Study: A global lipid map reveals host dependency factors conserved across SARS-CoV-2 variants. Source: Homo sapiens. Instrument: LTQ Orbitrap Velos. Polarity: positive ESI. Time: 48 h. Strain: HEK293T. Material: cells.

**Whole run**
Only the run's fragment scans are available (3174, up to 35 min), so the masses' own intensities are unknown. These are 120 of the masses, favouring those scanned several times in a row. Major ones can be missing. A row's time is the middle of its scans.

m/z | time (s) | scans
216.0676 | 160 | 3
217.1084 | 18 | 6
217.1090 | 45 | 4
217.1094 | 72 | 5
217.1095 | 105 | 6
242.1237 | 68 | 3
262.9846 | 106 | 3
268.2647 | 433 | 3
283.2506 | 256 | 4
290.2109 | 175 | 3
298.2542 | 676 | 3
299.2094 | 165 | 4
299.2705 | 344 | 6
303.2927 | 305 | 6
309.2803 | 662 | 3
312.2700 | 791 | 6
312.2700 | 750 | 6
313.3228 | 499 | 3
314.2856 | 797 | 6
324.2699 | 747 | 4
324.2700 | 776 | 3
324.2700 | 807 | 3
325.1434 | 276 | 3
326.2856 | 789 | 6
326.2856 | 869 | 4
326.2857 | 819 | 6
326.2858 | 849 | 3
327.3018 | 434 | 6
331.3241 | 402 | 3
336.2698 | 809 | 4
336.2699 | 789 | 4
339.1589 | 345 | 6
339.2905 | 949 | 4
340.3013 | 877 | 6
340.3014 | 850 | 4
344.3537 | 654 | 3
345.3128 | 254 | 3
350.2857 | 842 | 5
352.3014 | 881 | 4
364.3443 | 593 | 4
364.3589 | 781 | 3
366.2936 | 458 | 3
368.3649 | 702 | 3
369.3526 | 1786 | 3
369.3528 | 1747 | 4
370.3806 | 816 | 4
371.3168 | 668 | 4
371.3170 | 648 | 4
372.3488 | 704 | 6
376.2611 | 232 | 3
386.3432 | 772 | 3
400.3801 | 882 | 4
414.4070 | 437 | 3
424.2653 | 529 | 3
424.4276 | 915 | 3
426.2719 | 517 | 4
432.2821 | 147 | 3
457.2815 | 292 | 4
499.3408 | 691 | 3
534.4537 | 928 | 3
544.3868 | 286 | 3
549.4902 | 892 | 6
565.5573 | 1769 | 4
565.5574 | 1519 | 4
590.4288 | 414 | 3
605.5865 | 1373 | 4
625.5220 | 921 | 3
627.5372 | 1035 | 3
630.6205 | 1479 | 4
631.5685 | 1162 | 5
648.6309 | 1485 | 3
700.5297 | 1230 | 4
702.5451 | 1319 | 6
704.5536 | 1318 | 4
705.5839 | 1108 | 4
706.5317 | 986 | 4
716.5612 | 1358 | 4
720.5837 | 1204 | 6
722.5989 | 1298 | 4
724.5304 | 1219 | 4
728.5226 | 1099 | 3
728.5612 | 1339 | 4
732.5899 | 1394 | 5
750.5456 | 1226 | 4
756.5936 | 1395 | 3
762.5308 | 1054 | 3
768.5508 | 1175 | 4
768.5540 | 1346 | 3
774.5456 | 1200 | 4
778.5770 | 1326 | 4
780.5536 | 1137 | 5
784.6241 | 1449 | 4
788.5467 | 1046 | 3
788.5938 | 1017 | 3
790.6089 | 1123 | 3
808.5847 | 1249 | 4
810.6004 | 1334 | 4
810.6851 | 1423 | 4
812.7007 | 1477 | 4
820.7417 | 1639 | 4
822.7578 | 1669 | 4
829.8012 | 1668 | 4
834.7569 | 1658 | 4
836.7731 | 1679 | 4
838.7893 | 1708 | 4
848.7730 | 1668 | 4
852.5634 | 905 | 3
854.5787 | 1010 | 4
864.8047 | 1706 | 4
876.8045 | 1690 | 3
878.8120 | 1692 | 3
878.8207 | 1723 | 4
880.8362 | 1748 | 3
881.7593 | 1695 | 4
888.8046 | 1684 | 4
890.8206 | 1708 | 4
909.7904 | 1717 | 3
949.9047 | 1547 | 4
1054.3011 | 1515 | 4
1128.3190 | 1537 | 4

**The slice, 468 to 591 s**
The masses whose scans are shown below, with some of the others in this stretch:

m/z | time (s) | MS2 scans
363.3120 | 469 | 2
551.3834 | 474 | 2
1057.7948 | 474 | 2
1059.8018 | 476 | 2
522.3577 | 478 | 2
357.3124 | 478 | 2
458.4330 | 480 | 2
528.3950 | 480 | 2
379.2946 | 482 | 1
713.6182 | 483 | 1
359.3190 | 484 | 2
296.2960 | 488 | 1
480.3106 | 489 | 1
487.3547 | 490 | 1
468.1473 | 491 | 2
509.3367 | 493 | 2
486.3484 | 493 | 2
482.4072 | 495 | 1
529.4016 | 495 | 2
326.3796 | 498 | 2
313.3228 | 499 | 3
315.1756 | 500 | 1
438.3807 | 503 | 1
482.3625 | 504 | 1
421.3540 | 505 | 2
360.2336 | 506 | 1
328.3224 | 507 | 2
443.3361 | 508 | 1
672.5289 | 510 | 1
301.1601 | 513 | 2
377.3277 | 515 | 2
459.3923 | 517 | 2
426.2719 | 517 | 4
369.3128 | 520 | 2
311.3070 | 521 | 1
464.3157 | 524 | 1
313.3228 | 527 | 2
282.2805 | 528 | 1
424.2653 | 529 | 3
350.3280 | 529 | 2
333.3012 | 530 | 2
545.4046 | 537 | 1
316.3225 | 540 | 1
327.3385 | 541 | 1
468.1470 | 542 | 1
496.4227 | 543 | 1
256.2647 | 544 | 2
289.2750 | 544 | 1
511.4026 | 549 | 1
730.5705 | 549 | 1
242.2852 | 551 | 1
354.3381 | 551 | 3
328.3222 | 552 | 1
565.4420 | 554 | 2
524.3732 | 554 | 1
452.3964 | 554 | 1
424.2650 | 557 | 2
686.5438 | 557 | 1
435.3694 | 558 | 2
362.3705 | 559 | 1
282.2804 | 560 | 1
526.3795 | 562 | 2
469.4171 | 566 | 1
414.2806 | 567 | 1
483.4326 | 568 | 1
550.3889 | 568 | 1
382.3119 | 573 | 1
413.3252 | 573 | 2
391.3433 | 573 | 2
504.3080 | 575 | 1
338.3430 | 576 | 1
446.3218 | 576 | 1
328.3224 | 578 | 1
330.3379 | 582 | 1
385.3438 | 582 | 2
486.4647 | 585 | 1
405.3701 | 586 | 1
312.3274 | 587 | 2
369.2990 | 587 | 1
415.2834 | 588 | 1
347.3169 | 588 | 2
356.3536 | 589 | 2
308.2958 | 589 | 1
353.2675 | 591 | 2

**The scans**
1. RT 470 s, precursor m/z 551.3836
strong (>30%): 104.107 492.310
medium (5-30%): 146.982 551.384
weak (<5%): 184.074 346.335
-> Tentative composition C32H52N2NaO4+. This ion alone may not settle the call.
Fragment ions:
104.107 = C5H14NO+
492.310 = C29H43NNaO4+ (C3H9N lost)
551.384 = C32H52N2NaO4+ (precursor)

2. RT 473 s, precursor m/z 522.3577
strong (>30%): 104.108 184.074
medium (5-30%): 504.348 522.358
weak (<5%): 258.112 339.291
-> Fragments are those of a lysophosphatidylcholine. Mass fits LPC 18:1, C26H52NO7P, as [M+H]+.
Fragment ions:
104.108 = C5H14NO+
184.074 = C5H15NO4P+
504.348 = C26H51NO6P+ (H2O lost)
522.358 = C26H53NO7P+ (precursor)

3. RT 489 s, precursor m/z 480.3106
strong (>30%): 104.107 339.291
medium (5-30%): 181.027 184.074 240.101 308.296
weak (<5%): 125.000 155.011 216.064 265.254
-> Ion formula C23H47NO7P+; adduct and structure open.
Fragment ions:
104.107 = C5H14NO+
155.011 = C3H8O5P+
181.027 = C5H10O5P+
184.074 = C5H15NO4P+
240.101 = C8H19NO5P+
308.296 = C20H38NO+ (C3H9O6P lost)
339.291 = C21H39O3+ (C2H8NO4P lost)

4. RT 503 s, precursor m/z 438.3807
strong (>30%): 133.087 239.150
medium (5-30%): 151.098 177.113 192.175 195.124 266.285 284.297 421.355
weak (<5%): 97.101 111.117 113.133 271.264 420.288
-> Likely formula C23H48O6 ([M+NH4]+, ion C23H52NO6+).
Fragment ions:
151.098 = C6H15O4+
192.175 = C13H22N+
195.124 = C8H19O5+
239.150 = C10H23O6+ (C13H29N lost)
421.355 = C23H49O6+ (NH3 lost)
Ranked candidates for C23H48O6 [M+NH4]+:
2-[2-[2-[2-(2-tridecoxyethoxy)ethoxy]ethoxy]ethoxy]ethanol, CCCCCCCCCCCCCOCCOCCOCCOCCOCCO: 21%
not listed: 79%

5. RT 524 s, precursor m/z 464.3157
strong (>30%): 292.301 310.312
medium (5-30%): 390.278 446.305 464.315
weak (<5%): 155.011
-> Lipid LPE O-18:2 (C23H46NO6P, [M+H]+); chains and positions are not fixed.
Fragment ions:
292.301 = C20H38N+ (C3H9O6P lost)
310.312 = C20H40NO+ (C3H7O5P lost)
390.278 = C20H41NO4P+ (C3H6O2 lost)
446.305 = C23H45NO5P+ (H2O lost)
464.315 = C23H47NO6P+ (precursor)

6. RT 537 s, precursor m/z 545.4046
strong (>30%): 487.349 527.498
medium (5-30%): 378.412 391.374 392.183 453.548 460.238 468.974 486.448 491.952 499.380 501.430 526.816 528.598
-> Ion formula C28H58NaO8+; adduct and structure open. This ion alone may not settle the call.

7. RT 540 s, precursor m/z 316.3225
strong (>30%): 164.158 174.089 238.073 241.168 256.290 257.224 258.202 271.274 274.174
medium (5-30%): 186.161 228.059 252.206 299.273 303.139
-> Tentative composition C19H42NO2+. Some main peaks are unassigned, so the spectrum may be mixed.

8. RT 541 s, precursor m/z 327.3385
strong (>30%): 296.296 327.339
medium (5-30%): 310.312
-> Ion formula C20H43N2O+; adduct and structure open.
Fragment ions:
296.296 = C19H38NO+ (CH5N lost)
310.312 = C20H40NO+ (NH3 lost)
327.339 = C20H43N2O+ (precursor)
Ranked candidates for C20H42N2O [M+H]+:
N-[3-(methylamino)propyl]hexadecanamide, CCCCCCCCCCCCCCCC(=O)NCCCNC: 14%
N-methyl-N-[2-(methylamino)ethyl]hexadecanamide, CCCCCCCCCCCCCCCC(=O)N(C)CCNC: 3%
not listed: 83%

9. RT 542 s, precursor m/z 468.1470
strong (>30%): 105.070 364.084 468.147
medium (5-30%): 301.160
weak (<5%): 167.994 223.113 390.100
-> Tentative composition C29H26NOS2+.
Fragment ions:
105.070 = C8H9+
301.160 = C22H21O+ (C7H5NS2 lost)
364.084 = C21H18NOS2+ (C8H8 lost)
390.100 = C23H20NOS2+ (C6H6 lost)
468.147 = C29H26NOS2+ (precursor)

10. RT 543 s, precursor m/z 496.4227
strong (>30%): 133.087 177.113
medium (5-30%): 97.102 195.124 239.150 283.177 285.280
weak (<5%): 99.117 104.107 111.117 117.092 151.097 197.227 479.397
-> Tentatively 3,6,9,12,15,18-Hexaoxadotriacontan-1-ol, CCCCCCCCCCCCCCOCCOCCOCCOCCOCCOCCO or a related isomer (C26H54O7, [M+NH4]+). Likely class: Organooxygen compounds.
Fragment ions:
97.102 = C7H13+
117.092 = C6H13O2+
195.124 = C8H19O5+
239.150 = C10H23O6+
283.177 = C12H27O7+
479.397 = C26H55O7+ (NH3 lost)
Ranked candidates for C26H54O7 [M+NH4]+:
3,6,9,12,15,18-Hexaoxadotriacontan-1-ol, CCCCCCCCCCCCCCOCCOCCOCCOCCOCCOCCO: 41%
CCCCCCCCCCCCC(C)OCCOCCOCCOCCOCCOCCO (in silico): 7%
not listed: 52%

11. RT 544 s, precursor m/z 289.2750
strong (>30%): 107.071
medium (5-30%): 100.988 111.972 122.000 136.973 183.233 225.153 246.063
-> Tentative composition C17H37O3+. This scan alone may not settle the call.

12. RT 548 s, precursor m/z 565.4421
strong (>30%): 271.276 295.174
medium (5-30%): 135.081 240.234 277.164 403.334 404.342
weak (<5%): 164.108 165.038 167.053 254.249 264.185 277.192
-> Ranked ion formulas (unconfirmed): C33H61N2O3S+ 0.22. Low-mass fragments fit 135.081 C9H11O+.

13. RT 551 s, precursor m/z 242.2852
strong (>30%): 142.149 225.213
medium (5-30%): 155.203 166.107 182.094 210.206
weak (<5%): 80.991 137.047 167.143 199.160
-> Ion formula C16H36N+; adduct and structure open. Some main peaks are unassigned, so the spectrum may be mixed.

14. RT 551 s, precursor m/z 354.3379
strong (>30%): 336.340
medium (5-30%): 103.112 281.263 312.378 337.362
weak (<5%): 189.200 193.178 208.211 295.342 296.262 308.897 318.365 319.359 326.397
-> Tentative composition C22H44NO2+. Some main peaks are unassigned, so the spectrum may be mixed.

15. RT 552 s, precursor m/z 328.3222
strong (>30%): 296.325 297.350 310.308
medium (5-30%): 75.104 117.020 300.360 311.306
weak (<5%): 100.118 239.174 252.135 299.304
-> Tentative composition C20H42NO2+. This scan alone may not settle the call. Some main peaks are unassigned, so the spectrum may be mixed.

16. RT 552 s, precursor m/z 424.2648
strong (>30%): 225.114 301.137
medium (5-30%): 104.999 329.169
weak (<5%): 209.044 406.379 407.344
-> Ion formula C30H34NO+; adduct and structure open. This scan alone may not settle the call. Some main peaks are unassigned, so the spectrum may be mixed.

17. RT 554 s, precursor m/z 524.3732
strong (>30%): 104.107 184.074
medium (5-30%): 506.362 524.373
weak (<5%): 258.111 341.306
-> Fragments are those of a lysophosphatidylcholine. Mass fits LPC 18:0, C26H54NO7P, as [M+H]+. Branching and the place of the chain on the backbone are not determined.
Fragment ions:
104.107 = C5H14NO+
184.074 = C5H15NO4P+
506.362 = C26H53NO6P+ (H2O lost)
524.373 = C26H55NO7P+ (precursor)

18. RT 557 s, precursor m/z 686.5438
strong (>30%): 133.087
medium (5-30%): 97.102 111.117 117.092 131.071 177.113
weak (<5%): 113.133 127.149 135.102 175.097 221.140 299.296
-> Tentatively CCCCCCCCCCCCCCCOCCOCCOCCOCCOCCOCCOCCOCCOCCOCCO or a related isomer (C35H72O11, [M+NH4]+). Likely class: Organooxygen compounds.
Fragment ions:
97.102 = C7H13+
111.117 = C8H15+
117.092 = C6H13O2+
131.071 = C6H11O3+
133.087 = C6H13O3+
177.113 = C8H17O4+
Ranked candidates for C35H72O11 [M+NH4]+:
CCCCCCCCCCCCCCCOCCOCCOCCOCCOCCOCCOCCOCCOCCOCCO: 33%
not listed: 67%

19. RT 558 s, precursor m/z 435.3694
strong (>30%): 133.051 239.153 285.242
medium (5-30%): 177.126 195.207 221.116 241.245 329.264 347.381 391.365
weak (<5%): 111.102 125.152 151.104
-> Ion formula C24H51O6+; adduct and structure open. This scan alone may not settle the call. Some main peaks are unassigned, so the spectrum may be mixed.

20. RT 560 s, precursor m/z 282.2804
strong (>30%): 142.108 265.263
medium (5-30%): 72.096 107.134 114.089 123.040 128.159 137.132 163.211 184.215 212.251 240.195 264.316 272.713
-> Tentative composition C18H36NO+. Some main peaks are unassigned, so the spectrum may be mixed.

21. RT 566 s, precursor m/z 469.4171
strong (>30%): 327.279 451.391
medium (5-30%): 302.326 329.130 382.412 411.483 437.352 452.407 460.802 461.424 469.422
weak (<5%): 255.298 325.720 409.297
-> Tentative composition C31H53N2O+.

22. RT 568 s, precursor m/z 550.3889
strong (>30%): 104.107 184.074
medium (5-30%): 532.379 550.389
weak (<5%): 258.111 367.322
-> Fragments are those of a lysophosphatidylcholine. Mass fits LPC 20:1, C28H56NO7P, as [M+H]+.
Fragment ions:
104.107 = C5H14NO+
184.074 = C5H15NO4P+
532.379 = C28H55NO6P+ (H2O lost)
550.389 = C28H57NO7P+ (precursor)

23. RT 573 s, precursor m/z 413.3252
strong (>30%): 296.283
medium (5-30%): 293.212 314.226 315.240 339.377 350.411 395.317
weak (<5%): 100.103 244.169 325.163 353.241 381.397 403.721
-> Ion formula C22H46NaO5+; adduct and structure open. This ion alone may not settle the call. Some main peaks are unassigned, so the spectrum may be mixed.

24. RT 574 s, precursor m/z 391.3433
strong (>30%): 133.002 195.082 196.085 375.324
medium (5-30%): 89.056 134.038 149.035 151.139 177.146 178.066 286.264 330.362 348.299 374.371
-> Ion formula C22H47O5+; adduct and structure open. This scan alone may not settle the call. Some main peaks are unassigned, so the spectrum may be mixed.

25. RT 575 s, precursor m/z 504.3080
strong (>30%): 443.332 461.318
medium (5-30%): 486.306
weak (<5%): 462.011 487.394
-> Tentative composition C23H48NNaO7P+. This scan alone may not settle the call. Some main peaks are unassigned, so the spectrum may be mixed.

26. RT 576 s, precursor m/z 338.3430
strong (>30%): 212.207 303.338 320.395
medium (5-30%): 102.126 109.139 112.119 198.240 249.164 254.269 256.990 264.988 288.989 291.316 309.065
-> Tentative composition C22H44NO+. This scan alone may not settle the call. Some main peaks are unassigned, so the spectrum may be mixed.

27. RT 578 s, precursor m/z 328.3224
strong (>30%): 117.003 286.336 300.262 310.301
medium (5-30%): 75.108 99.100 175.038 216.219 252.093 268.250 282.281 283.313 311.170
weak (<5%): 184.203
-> Tentative composition C20H42NO2+. Some main peaks are unassigned, so the spectrum may be mixed.

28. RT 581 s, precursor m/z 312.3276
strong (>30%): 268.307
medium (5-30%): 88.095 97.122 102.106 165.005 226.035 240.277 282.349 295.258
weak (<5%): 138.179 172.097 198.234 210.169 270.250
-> Ion formula C20H42NO+; adduct and structure open. This ion alone may not settle the call. Some main peaks are unassigned, so the spectrum may be mixed.

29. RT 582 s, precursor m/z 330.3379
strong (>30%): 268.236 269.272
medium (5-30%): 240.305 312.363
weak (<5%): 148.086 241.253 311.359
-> Ion formula C20H44NO2+; adduct and structure open. Some main peaks are unassigned, so the spectrum may be mixed.

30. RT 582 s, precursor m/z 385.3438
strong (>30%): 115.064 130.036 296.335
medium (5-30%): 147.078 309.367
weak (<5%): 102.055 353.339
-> Ion formula C22H45N2O3+; adduct and structure open. This scan alone may not settle the call. Some main peaks are unassigned, so the spectrum may be mixed.

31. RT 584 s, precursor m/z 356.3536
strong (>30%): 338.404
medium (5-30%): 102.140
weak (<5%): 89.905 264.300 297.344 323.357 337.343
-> Ion formula C22H46NO2+; adduct and structure open. Some main peaks are unassigned, so the spectrum may be mixed.

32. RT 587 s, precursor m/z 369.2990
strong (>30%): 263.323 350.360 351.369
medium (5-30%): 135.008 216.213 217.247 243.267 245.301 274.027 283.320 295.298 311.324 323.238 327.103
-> Ion formula C20H42NaO4+; adduct and structure open. This ion alone may not settle the call. Some main peaks are unassigned, so the spectrum may be mixed.

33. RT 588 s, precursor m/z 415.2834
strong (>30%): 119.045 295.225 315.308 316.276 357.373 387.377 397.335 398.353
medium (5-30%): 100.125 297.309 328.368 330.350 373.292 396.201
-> Tentative composition C24H40NaO4+. This ion alone may not settle the call. Some main peaks are unassigned, so the spectrum may be mixed.

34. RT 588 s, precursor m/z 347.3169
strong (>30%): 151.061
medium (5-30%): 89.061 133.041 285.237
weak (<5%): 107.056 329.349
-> Ion formula C20H43O4+; adduct and structure open. This scan alone may not settle the call. Some main peaks are unassigned, so the spectrum may be mixed.

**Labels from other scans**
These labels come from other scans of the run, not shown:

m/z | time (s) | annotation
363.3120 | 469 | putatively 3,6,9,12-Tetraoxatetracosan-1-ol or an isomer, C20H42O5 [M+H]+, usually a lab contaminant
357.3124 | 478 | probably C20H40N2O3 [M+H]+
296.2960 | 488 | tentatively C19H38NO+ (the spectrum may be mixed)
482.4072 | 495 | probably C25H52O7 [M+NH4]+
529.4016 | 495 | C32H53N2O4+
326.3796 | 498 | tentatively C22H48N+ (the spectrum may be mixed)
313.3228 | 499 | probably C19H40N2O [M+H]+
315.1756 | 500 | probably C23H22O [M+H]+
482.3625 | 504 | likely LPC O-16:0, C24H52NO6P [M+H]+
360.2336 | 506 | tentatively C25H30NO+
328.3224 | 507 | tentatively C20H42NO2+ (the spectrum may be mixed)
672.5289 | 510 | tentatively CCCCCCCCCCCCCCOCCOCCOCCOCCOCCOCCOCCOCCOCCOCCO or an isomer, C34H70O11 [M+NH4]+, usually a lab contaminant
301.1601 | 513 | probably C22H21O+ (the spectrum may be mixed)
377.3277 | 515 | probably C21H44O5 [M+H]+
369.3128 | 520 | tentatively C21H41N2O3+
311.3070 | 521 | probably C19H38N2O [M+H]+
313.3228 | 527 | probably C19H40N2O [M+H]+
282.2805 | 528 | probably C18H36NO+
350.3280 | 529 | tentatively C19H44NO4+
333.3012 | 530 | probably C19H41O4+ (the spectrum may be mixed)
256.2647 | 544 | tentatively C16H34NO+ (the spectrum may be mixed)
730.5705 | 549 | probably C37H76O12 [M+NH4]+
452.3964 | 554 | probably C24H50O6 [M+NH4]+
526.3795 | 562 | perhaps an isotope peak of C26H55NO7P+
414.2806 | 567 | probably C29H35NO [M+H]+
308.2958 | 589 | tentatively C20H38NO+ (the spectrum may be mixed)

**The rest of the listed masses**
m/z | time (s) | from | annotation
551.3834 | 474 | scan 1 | tentatively C32H52N2NaO4+
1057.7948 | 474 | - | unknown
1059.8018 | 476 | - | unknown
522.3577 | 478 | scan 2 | LPC 18:1, C26H52NO7P [M+H]+
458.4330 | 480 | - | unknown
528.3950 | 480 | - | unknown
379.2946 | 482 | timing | probably [M+Na]+ of the molecule that gives 357.3124 (C20H40N2O3)
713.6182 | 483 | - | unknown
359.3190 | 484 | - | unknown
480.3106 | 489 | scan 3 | C23H47NO7P+
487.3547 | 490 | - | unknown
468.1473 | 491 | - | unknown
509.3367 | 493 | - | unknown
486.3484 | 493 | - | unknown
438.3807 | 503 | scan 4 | probably C23H48O6 [M+NH4]+
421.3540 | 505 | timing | probably [M+H]+ of the molecule that gives 438.3807 (C23H48O6)
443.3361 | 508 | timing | probably [M+Na]+ of the molecule that gives 438.3807 (C23H48O6)
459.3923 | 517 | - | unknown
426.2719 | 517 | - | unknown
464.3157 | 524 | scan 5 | LPE O-18:2, C23H46NO6P [M+H]+
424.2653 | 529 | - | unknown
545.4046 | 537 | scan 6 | probably C28H58NaO8+
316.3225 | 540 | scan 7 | tentatively C19H42NO2+ (the spectrum may be mixed)
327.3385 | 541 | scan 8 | C20H43N2O+
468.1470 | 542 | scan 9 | tentatively C29H26NOS2+
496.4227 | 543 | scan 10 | tentatively 3,6,9,12,15,18-Hexaoxadotriacontan-1-ol or an isomer, C26H54O7 [M+NH4]+, usually a lab contaminant
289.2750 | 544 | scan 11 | tentatively C17H37O3+
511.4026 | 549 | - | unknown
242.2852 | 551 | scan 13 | probably C16H36N+ (the spectrum may be mixed)
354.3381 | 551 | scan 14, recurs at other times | tentatively C22H44NO2+ (the spectrum may be mixed) (perhaps background, or a peak's tail)
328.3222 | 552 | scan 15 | tentatively C20H42NO2+ (the spectrum may be mixed)
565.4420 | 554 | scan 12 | unknown
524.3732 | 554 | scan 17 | LPC 18:0, C26H54NO7P [M+H]+
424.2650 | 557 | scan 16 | probably C30H34NO+ (the spectrum may be mixed)
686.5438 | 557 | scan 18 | tentatively CCCCCCCCCCCCCCCOCCOCCOCCOCCOCCOCCOCCOCCOCCOCCO or an isomer, C35H72O11 [M+NH4]+, usually a lab contaminant
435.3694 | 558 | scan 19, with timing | probably [M+H]+ of the molecule that gives 452.3964 (C24H50O6)
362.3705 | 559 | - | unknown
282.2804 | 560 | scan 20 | tentatively C18H36NO+ (the spectrum may be mixed)
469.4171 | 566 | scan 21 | tentatively C31H53N2O+
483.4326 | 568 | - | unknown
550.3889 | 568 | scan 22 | LPC 20:1, C28H56NO7P [M+H]+
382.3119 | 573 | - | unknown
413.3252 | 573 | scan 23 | probably C22H46NaO5+ (the spectrum may be mixed)
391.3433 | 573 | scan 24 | probably C22H47O5+ (the spectrum may be mixed)
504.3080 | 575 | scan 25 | tentatively C23H48NNaO7P+ (the spectrum may be mixed)
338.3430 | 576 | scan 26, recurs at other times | tentatively C22H44NO+ (the spectrum may be mixed) (perhaps background, or a peak's tail)
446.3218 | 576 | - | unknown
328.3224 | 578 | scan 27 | tentatively C20H42NO2+ (the spectrum may be mixed)
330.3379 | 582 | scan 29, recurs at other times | probably C20H44NO2+ (the spectrum may be mixed) (perhaps background, or a peak's tail)
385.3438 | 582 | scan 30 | probably C22H45N2O3+ (the spectrum may be mixed)
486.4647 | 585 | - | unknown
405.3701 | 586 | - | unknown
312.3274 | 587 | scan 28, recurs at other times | probably C20H42NO+ (the spectrum may be mixed) (perhaps background, or a peak's tail)
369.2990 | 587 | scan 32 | probably C20H42NaO4+ (the spectrum may be mixed)
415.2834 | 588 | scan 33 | tentatively C24H40NaO4+ (the spectrum may be mixed)
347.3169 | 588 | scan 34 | probably C20H43O4+ (the spectrum may be mixed)
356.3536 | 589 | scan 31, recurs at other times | probably C22H46NO2+ (the spectrum may be mixed) (perhaps background, or a peak's tail)
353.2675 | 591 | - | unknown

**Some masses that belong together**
- At 478 s, 2 masses probably come from one molecule, C20H40N2O3: 357.3124 [M+H]+ and 379.2946 [M+Na]+.
- At 503 s, 3 masses probably come from one molecule, C23H48O6: 438.3807 [M+NH4]+, 421.3540 [M+H]+ and 443.3361 [M+Na]+.
- At 554 s, 2 masses probably come from one molecule, C24H50O6: 452.3964 [M+NH4]+ and 435.3694 [M+H]+.